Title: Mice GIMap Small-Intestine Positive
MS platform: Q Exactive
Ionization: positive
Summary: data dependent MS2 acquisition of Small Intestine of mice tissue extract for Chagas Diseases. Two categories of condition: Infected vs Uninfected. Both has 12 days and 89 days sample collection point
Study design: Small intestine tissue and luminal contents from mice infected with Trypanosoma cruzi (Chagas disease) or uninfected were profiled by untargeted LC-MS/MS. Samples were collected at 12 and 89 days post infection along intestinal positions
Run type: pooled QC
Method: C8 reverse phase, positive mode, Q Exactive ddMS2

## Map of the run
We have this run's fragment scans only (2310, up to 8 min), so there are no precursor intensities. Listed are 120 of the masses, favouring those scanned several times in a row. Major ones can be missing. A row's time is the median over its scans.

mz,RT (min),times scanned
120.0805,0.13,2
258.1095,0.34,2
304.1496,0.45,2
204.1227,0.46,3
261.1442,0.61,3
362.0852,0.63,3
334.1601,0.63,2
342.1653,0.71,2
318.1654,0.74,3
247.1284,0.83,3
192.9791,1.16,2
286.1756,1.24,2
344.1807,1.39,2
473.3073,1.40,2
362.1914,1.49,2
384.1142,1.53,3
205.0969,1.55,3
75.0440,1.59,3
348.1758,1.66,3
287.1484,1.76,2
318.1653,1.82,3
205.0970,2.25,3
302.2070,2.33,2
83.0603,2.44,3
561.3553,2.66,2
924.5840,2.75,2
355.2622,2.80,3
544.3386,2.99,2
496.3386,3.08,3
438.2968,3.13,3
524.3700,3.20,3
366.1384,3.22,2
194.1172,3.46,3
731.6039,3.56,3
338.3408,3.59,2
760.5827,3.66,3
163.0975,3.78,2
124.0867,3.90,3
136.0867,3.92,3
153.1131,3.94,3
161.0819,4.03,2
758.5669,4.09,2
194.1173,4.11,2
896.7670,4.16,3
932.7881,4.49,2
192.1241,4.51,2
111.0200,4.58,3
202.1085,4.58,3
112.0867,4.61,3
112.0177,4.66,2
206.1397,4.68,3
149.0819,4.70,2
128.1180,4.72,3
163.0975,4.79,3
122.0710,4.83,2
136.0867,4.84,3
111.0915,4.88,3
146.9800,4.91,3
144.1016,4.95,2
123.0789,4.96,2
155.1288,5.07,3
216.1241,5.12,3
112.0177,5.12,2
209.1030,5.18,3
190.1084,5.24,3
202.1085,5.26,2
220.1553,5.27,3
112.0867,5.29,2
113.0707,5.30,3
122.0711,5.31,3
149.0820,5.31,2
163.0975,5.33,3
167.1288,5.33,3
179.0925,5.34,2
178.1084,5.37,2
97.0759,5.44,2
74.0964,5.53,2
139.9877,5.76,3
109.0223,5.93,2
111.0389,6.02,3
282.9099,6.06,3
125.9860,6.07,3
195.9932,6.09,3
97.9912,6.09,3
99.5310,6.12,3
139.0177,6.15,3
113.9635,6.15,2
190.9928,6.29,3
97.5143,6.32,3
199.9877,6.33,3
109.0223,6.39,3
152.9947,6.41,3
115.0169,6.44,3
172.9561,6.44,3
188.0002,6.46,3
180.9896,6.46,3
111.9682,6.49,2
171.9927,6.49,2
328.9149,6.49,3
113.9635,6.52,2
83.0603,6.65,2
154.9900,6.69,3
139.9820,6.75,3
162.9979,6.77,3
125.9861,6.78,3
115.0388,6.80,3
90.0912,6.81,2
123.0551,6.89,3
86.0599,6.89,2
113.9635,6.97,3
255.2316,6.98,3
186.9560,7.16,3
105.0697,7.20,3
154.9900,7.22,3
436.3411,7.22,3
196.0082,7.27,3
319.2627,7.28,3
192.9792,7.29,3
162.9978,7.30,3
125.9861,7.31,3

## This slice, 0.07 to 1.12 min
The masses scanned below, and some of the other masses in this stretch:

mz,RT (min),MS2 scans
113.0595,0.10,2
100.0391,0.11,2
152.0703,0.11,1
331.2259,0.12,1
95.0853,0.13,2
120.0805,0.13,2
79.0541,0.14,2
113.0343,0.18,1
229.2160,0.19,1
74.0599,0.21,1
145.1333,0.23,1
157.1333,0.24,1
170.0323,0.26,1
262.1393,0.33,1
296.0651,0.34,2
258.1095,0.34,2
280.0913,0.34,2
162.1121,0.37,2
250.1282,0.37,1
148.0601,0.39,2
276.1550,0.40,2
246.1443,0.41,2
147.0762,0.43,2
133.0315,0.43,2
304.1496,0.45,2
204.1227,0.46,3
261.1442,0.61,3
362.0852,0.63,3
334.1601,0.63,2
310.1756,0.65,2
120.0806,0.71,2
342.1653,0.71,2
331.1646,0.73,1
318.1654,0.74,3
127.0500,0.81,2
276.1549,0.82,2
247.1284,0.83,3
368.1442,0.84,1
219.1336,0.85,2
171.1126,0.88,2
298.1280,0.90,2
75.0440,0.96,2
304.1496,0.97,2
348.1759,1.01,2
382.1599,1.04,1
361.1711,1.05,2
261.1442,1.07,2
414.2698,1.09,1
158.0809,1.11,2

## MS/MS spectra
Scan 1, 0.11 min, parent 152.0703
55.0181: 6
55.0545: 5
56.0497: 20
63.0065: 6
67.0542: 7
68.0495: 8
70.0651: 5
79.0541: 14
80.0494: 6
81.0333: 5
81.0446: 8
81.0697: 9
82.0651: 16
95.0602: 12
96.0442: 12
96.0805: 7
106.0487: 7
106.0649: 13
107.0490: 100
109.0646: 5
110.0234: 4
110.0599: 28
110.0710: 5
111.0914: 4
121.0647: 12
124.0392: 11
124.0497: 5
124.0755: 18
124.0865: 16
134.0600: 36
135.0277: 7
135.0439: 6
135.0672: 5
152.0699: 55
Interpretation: Composition C8H10NO2+; not identified further. (p = 1.00).
Fragment ions: 55.0181 C3H3O+ loss of C5H7NO; 55.0545 C4H7+ loss of C4H3NO2; 56.0497 C3H6N+ loss of C5H4O2; 67.0542 C5H7+ loss of C3H3NO2; 68.0495 C4H6N+ loss of C4H4O2; 70.0651 C4H8N+ loss of C4H2O2; 79.0541 C6H7+ loss of C2H3NO2; 80.0494 C5H6N+ loss of C3H4O2; 81.0333 C5H5O+ loss of C3H5NO; 81.0697 C6H9+ loss of C2HNO2; 82.0651 C5H8N+ loss of C3H2O2; 96.0442 C5H6NO+ loss of C3H4O; 96.0805 C6H10N+ loss of C2O2; 106.0649 C7H8N+ loss of CH2O2; 107.0490 C7H7O+ loss of CH3NO; 109.0646 C7H9O+ loss of HNCO; 110.0234 C5H4NO2+ loss of C3H6; 110.0599 C6H8NO+ loss of C2H2O; 124.0392 C6H6NO2+ loss of C2H4; 124.0755 C7H10NO+ loss of CO; 134.0600 C8H8NO+ loss of H2O; 135.0439 C8H7O2+ loss of NH3; 152.0699 precursor

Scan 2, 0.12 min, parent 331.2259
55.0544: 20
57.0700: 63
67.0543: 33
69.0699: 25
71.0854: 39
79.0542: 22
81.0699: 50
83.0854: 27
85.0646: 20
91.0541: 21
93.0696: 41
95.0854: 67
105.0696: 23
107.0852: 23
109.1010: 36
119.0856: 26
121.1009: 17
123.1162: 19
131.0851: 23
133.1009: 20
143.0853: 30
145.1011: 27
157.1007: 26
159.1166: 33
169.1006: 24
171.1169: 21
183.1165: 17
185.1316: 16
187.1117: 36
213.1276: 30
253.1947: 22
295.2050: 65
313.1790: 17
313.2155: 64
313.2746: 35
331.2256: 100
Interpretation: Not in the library, but it fragments like Alfaxalone (CC(=O)C1CCC2C3CCC4CC(O)CCC4(C)C3C(=O)CC12C) offset by -2.0157 = -H2. (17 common, 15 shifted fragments) That gives C21H30O3 ([M+H]+). The link is tentative.
Fragment ions: 55.0544 C4H7+; 67.0543 C5H7+; 69.0699 C5H9+; 79.0542 C6H7+; 81.0699 C6H9+; 83.0854 C6H11+; 85.0646 C5H9O+; 91.0541 C7H7+; 93.0696 C7H9+; 95.0854 C7H11+; 105.0696 C8H9+; 107.0852 C8H11+; 109.1010 C8H13+; 119.0856 C9H11+; 121.1009 C9H13+; 131.0851 C10H11+; 133.1009 C10H13+; 143.0853 C11H11+; 145.1011 C11H13+; 157.1007 C12H13+; 159.1166 C12H15+; 169.1006 C13H13+; 171.1169 C13H15+; 183.1165 C14H15+; 185.1316 C14H17+; 213.1276 C15H17O+; 253.1947 C19H25+ loss of C2H6O3; 295.2050 C21H27O+ loss of 2 H2O; 313.2155 C21H29O2+ loss of H2O; 331.2256 precursor

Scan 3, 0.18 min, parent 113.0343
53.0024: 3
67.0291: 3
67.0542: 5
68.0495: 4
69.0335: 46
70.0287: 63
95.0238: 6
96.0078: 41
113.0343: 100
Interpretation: Tentatively Uracil, O=c1cc[nH]c(=O)[nH]1 or a related isomer (C4H4N2O2, [M+H]+). (p = 0.58). Likely class: Diazines.
Fragment ions: 53.0024 C3HO+ loss of CH4N2O; 67.0291 C3H3N2+ loss of CH2O2; 70.0287 C3H4NO+ loss of HNCO; 95.0238 C4H3N2O+ loss of H2O; 96.0078 C4H2NO2+ loss of NH3; 113.0343 precursor
Ranked candidates for C4H4N2O2 [M+H]+: Uracil, O=c1cc[nH]c(=O)[nH]1 (40%); other (60%)

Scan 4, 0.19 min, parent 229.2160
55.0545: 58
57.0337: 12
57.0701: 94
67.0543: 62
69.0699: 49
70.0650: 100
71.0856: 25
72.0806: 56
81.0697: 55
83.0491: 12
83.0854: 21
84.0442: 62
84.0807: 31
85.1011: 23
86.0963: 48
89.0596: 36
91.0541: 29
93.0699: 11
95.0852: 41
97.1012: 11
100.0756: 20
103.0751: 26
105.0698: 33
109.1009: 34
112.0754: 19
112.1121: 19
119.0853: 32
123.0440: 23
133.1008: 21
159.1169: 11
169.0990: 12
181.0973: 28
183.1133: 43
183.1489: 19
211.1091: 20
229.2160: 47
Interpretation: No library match. No confident formula. By mass alone: 103.0751 C5H11O2+, 97.1012 C7H13+, 89.0596 C4H9O2+, 85.1011 C6H13+, 83.0854 C6H11+, 71.0856 C5H11+, 69.0699 C5H9+, 57.0701 C4H9+, 57.0337 C3H5O+, 55.0545 C4H7+. Possible markers: 89.0596 (polyethylene glycol unit).

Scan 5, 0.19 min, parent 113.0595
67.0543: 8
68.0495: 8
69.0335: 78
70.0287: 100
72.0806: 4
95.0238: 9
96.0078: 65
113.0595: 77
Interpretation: Ion C6H9O2+, likely [M+H]+ of C6H8O2; structure open.

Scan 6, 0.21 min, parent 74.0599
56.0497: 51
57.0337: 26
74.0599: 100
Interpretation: [M+H]+ of C3H7NO; best candidate, uncertain: Aminoacetone, CC(=O)CN. (p = 0.52).
Fragment ions: 56.0497 C3H6N+ loss of H2O; 57.0337 C3H5O+ loss of NH3; 74.0599 precursor
Ranked candidates for C3H7NO [M+H]+: Aminoacetone, CC(=O)CN (52%); other (48%)

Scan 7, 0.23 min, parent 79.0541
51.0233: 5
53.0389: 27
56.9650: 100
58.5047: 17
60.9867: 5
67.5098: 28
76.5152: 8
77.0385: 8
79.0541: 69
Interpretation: Composition C6H7+; not identified further. May be an in-source fragment. Some main peaks are unassigned, so the spectrum may be mixed.

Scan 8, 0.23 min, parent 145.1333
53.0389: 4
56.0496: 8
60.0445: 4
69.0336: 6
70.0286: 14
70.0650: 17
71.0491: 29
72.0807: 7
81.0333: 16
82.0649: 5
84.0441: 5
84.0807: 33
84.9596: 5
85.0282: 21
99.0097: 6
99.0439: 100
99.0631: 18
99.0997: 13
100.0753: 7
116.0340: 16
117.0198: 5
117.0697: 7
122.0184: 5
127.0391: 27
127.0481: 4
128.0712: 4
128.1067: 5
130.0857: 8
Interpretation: Composition C7H17N2O+; not identified further. This scan alone may not settle the call. Some main peaks are unassigned, so the spectrum may be mixed.

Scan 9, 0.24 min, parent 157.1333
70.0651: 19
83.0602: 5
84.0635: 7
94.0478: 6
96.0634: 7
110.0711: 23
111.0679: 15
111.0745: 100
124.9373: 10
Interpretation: Best ion formula, uncertain: C8H17N2O+. This scan alone may not settle the call. Some main peaks are unassigned, so the spectrum may be mixed.

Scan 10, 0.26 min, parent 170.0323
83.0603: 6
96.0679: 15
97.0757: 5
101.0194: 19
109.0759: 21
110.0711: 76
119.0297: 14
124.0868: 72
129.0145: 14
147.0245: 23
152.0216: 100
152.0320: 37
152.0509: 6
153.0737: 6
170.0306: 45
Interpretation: Best ion formula, uncertain: C4H9KN3O2+. This ion alone may not settle the call.

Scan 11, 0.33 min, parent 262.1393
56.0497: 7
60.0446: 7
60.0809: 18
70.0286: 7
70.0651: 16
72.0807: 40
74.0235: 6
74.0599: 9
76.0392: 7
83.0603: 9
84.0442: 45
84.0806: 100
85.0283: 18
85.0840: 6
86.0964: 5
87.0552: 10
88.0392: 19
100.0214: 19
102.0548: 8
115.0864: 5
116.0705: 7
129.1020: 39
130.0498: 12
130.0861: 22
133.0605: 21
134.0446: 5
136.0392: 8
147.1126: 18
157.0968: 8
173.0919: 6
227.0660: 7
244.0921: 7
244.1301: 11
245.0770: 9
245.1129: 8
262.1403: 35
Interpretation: Ion C10H20N3O5+, likely [M+H]+ of C10H19N3O5; structure open. (p = 0.98).
Fragment ions: 56.0497 C3H6N+; 60.0446 C2H6NO+; 60.0809 C3H10N+; 70.0286 C3H4NO+; 70.0651 C4H8N+; 72.0807 C4H10N+; 74.0235 C2H4NO2+; 74.0599 C3H8NO+; 76.0392 C2H6NO2+; 83.0603 C4H7N2+; 84.0442 C4H6NO+; 84.0806 C5H10N+; 85.0283 C4H5O2+; 86.0964 C5H12N+; 87.0552 C3H7N2O+; 88.0392 C3H6NO2+; 102.0548 C4H8NO2+; 115.0864 C5H11N2O+; 116.0705 C5H10NO2+; 129.1020 C6H13N2O+; 130.0498 C5H8NO3+; 130.0861 C6H12NO2+; 133.0605 C4H9N2O3+; 134.0446 C4H8NO4+; 136.0392 C7H6NO2+; 147.1126 C6H15N2O2+; 157.0968 C7H13N2O2+; 173.0919 C7H13N2O3+ loss of C3H7NO2; 245.1129 C10H17N2O5+ loss of NH3; 262.1403 precursor
Ranked candidates for C10H19N3O5 [M+H]+: Alpha-Aspartyl-lysine, NCCCCC(NC(=O)C(N)CC(=O)O)C(=O)O (10%); other (90%)

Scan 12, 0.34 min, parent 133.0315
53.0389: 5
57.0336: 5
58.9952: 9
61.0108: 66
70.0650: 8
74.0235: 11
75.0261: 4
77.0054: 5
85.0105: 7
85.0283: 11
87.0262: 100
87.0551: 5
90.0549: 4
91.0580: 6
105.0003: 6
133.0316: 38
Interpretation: Ion C5H9O2S+, likely [M+H]+ of C5H8O2S; structure open. (p = 0.92).
Fragment ions: 53.0389 C4H5+ loss of CH4O2S; 57.0336 C3H5O+ loss of C2H4OS; 58.9952 C2H3S+ loss of C3H6O2; 61.0108 C2H5S+ loss of C3H4O2; 77.0054 C2H5OS+ loss of C3H4O; 85.0105 C4H5S+ loss of CH4O2; 85.0283 C4H5O2+ loss of CH4S; 87.0262 C4H7S+ loss of CH2O2; 105.0003 C3H5O2S+ loss of C2H4; 133.0316 precursor
Ranked candidates for C5H8O2S [M+H]+: 3-methylsulfanyloxolan-2-one, CSC1CCOC1=O (42%); other (58%)

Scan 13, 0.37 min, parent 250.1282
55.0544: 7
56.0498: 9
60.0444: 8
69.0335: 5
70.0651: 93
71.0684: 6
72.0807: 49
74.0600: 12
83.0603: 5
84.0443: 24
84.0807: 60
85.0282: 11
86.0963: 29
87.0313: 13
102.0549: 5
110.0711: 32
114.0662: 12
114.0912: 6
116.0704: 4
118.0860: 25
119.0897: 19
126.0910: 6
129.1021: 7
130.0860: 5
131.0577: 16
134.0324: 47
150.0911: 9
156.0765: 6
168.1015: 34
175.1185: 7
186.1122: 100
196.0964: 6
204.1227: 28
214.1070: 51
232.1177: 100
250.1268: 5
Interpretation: Ion C10H20NO6+, likely [M+H]+ of C10H19NO6; structure open. (p = 0.93).
Fragment ions: 55.0544 C4H7+; 56.0498 C3H6N+; 60.0444 C2H6NO+; 69.0335 C4H5O+; 70.0651 C4H8N+; 72.0807 C4H10N+; 74.0600 C3H8NO+; 84.0443 C4H6NO+; 84.0807 C5H10N+; 85.0282 C4H5O2+; 86.0963 C5H12N+; 102.0549 C4H8NO2+; 114.0912 C6H12NO+; 116.0704 C5H10NO2+; 118.0860 C5H12NO2+; 126.0910 C7H12NO+; 130.0860 C6H12NO2+; 150.0911 C9H12NO+; 168.1015 C9H14NO2+; 186.1122 C9H16NO3+ loss of CH2O2 + H2O; 196.0964 C10H14NO3+ loss of 3 H2O; 204.1227 C9H18NO4+ loss of CH2O2; 214.1070 C10H16NO4+ loss of 2 H2O; 232.1177 C10H18NO5+ loss of H2O; 250.1268 precursor
Ranked candidates for C10H19NO6 [M+H]+: CC(C)C(NCC1(O)OCC(O)C1O)C(=O)O (in silico) (14%); CC(C)C(NCC(=O)C(O)C(O)CO)C(=O)O (13%); O=C(O)CCCCNCC1(O)OCC(O)C1O (4%); other (69%)

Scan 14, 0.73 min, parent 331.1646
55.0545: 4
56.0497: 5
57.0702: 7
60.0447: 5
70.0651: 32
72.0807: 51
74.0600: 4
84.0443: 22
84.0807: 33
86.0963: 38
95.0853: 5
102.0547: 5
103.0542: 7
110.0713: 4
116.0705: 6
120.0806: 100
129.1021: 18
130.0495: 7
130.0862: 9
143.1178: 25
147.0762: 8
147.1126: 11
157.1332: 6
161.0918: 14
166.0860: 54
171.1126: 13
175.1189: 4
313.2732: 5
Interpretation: Composition C18H23N2O4+; not identified further. (p = 1.00). Likely class: Carboxylic acids and derivatives.
Fragment ions: 55.0545 C4H7+; 56.0497 C3H6N+; 57.0702 C4H9+; 60.0447 C2H6NO+; 70.0651 C4H8N+; 72.0807 C4H10N+; 74.0600 C3H8NO+; 84.0443 C4H6NO+; 84.0807 C5H10N+; 86.0963 C5H12N+; 95.0853 C7H11+; 102.0547 C4H8NO2+; 103.0542 C8H7+; 116.0705 C5H10NO2+; 120.0806 C8H10N+; 129.1021 C6H13N2O+; 130.0495 C5H8NO3+; 130.0862 C6H12NO2+; 143.1178 C7H15N2O+; 147.0762 C5H11N2O3+; 147.1126 C6H15N2O2+; 157.1332 C8H17N2O+; 161.0918 C6H13N2O3+; 166.0860 C9H12NO2+; 171.1126 C8H15N2O2+

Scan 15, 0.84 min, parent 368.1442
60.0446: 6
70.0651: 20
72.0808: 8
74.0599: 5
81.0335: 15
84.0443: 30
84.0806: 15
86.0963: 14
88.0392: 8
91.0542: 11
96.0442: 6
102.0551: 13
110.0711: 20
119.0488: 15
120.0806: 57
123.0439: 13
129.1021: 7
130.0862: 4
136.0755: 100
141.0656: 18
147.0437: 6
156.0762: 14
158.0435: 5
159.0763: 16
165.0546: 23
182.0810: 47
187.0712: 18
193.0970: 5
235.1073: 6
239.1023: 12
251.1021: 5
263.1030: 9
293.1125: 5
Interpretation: Ion C16H22N3O7+, likely [M+H]+ of C16H21N3O7; structure open. (p = 0.98).
Fragment ions: 60.0446 C2H6NO+; 70.0651 C4H8N+; 72.0808 C4H10N+; 74.0599 C3H8NO+; 81.0335 C5H5O+; 84.0443 C4H6NO+; 84.0806 C5H10N+; 86.0963 C5H12N+; 88.0392 C3H6NO2+; 91.0542 C7H7+; 96.0442 C5H6NO+; 102.0551 C4H8NO2+; 110.0711 C5H8N3+; 119.0488 C8H7O+; 120.0806 C8H10N+; 123.0439 C7H7O2+; 129.1021 C6H13N2O+; 130.0862 C6H12NO2+; 136.0755 C8H10NO+; 141.0656 C6H9N2O2+; 147.0437 C9H7O2+; 156.0762 C6H10N3O2+; 158.0435 C6H8NO4+; 159.0763 C6H11N2O3+; 165.0546 C9H9O3+; 182.0810 C9H12NO3+; 187.0712 C7H11N2O4+; 193.0970 C10H13N2O2+; 235.1073 C12H15N2O3+; 239.1023 C11H15N2O4+; 251.1021 C12H15N2O4+; 263.1030 C13H15N2O4+; 293.1125 C14H17N2O5+ loss of C2H5NO2

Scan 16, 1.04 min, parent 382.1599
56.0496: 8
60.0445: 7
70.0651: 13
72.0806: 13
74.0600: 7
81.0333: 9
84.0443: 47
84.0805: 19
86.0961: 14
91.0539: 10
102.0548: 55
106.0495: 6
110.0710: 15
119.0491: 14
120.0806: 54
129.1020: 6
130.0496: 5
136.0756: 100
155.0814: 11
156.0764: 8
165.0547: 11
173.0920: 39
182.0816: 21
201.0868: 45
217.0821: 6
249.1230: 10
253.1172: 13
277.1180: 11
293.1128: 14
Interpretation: Ion C17H24N3O7+, likely [M+H]+ of C17H23N3O7; structure open. (p = 0.99).
Fragment ions: 56.0496 C3H6N+; 60.0445 C2H6NO+; 70.0651 C4H8N+; 72.0806 C4H10N+; 74.0600 C3H8NO+; 81.0333 C5H5O+; 84.0443 C4H6NO+; 84.0805 C5H10N+; 86.0961 C5H12N+; 91.0539 C7H7+; 102.0548 C4H8NO2+; 106.0495 C3H8NO3+; 110.0710 C5H8N3+; 119.0491 C8H7O+; 120.0806 C8H10N+; 129.1020 C6H13N2O+; 130.0496 C5H8NO3+; 136.0756 C8H10NO+; 155.0814 C7H11N2O2+; 156.0764 C6H10N3O2+; 165.0547 C9H9O3+; 173.0920 C7H13N2O3+; 182.0816 C9H12NO3+; 201.0868 C8H13N2O4+; 217.0821 C8H13N2O5+; 249.1230 C13H17N2O3+; 253.1172 C12H17N2O4+; 277.1180 C14H17N2O4+; 293.1128 C14H17N2O5+ loss of C3H7NO2
Ranked candidates for C17H23N3O7 [M+H]+: Glu-Ala-Tyr, CC(NC(=O)C(N)CCC(=O)O)C(=O)NC(Cc1ccc(O)cc1)C(=O)O (49%); Ala-Glu-Tyr, CC(N)C(=O)NC(CCC(=O)O)C(=O)NC(Cc1ccc(O)cc1)C(=O)O (9%); other (42%)

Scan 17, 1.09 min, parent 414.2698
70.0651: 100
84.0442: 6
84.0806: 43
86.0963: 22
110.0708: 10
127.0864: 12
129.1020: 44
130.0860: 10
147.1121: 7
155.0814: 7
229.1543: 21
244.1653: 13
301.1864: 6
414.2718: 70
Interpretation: Ion C19H36N5O5+, likely [M+H]+ of C19H35N5O5; structure open. (p = 0.96).
Fragment ions: 70.0651 C4H8N+; 84.0442 C4H6NO+; 84.0806 C5H10N+; 86.0963 C5H12N+; 110.0708 C5H8N3+; 127.0864 C6H11N2O+; 129.1020 C6H13N2O+; 130.0860 C6H12NO2+; 147.1121 C6H15N2O2+; 155.0814 C7H11N2O2+; 229.1543 C11H21N2O3+; 244.1653 C11H22N3O3+; 301.1864 C13H25N4O4+; 414.2718 precursor
Ranked candidates for C19H35N5O5 [M+H]+: CC(C)CC(N)C(=O)NCC(=O)N1CCCC1C(=O)NC(CCCCN)C(=O)O (in silico) (13%); CCC(C)C(N)C(=O)NCC(=O)N1CCCC1C(=O)NC(CCCCN)C(=O)O (in silico) (6%); other (81%)

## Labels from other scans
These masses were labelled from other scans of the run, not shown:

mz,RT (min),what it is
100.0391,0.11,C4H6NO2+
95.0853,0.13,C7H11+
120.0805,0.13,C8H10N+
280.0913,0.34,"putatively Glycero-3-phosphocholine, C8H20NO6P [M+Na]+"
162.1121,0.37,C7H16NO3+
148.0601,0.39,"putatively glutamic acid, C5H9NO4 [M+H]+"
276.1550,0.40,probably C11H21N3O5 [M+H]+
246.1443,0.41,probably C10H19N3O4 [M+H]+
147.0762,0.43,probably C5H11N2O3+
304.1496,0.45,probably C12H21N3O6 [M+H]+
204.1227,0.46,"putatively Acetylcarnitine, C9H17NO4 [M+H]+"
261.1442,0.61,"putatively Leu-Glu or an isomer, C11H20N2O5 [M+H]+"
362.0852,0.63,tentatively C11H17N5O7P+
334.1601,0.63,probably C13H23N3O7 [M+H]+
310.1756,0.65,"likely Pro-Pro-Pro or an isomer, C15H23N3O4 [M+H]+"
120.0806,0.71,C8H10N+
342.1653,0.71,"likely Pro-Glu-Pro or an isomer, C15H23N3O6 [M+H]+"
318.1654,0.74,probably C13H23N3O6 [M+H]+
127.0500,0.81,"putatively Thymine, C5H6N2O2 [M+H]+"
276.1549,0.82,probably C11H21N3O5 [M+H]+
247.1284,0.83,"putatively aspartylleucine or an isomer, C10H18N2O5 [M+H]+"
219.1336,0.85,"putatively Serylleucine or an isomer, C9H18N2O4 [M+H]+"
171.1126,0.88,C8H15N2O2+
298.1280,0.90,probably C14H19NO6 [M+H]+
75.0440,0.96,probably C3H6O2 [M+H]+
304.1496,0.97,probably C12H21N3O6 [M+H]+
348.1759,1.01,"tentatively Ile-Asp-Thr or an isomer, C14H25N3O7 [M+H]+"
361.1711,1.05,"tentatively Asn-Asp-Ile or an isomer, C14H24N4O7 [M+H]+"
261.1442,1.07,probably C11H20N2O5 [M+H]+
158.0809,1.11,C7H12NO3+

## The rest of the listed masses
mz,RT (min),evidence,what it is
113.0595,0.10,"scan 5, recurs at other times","probably C6H8O2 [M+H]+ (perhaps background, or a peak's tail)"
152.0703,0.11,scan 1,C8H10NO2+
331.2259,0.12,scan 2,probably C21H30O3 [M+H]+
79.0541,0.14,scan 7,probably C6H7+ (the spectrum may be mixed)
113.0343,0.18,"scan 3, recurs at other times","tentatively Uracil or an isomer, C4H4N2O2 [M+H]+ (perhaps background, or a peak's tail)"
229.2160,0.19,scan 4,unknown
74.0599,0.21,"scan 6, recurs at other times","tentatively Aminoacetone, C3H7NO [M+H]+ (perhaps background, or a peak's tail)"
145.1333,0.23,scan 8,probably C7H17N2O+ (the spectrum may be mixed)
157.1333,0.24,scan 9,tentatively C8H17N2O+ (the spectrum may be mixed)
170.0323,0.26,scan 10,tentatively C4H9KN3O2+
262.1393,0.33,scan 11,probably C10H19N3O5 [M+H]+
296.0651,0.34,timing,probably [M+K]+ of the molecule that gives 280.0913 (putatively Glycero-3-phosphocholine)
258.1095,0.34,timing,probably [M+H]+ of the molecule that gives 280.0913 (putatively Glycero-3-phosphocholine)
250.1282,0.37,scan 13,probably C10H19NO6 [M+H]+
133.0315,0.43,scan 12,probably C5H8O2S [M+H]+
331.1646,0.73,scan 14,C18H23N2O4+
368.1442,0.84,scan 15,probably C16H21N3O7 [M+H]+
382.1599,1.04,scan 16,probably C17H23N3O7 [M+H]+
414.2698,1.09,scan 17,probably C19H35N5O5 [M+H]+

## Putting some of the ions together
- At 0.34 min, 3 masses probably come from one molecule, putatively Glycero-3-phosphocholine (C8H20NO6P): 280.0913 [M+Na]+, 258.1095 [M+H]+ and 296.0651 [M+K]+.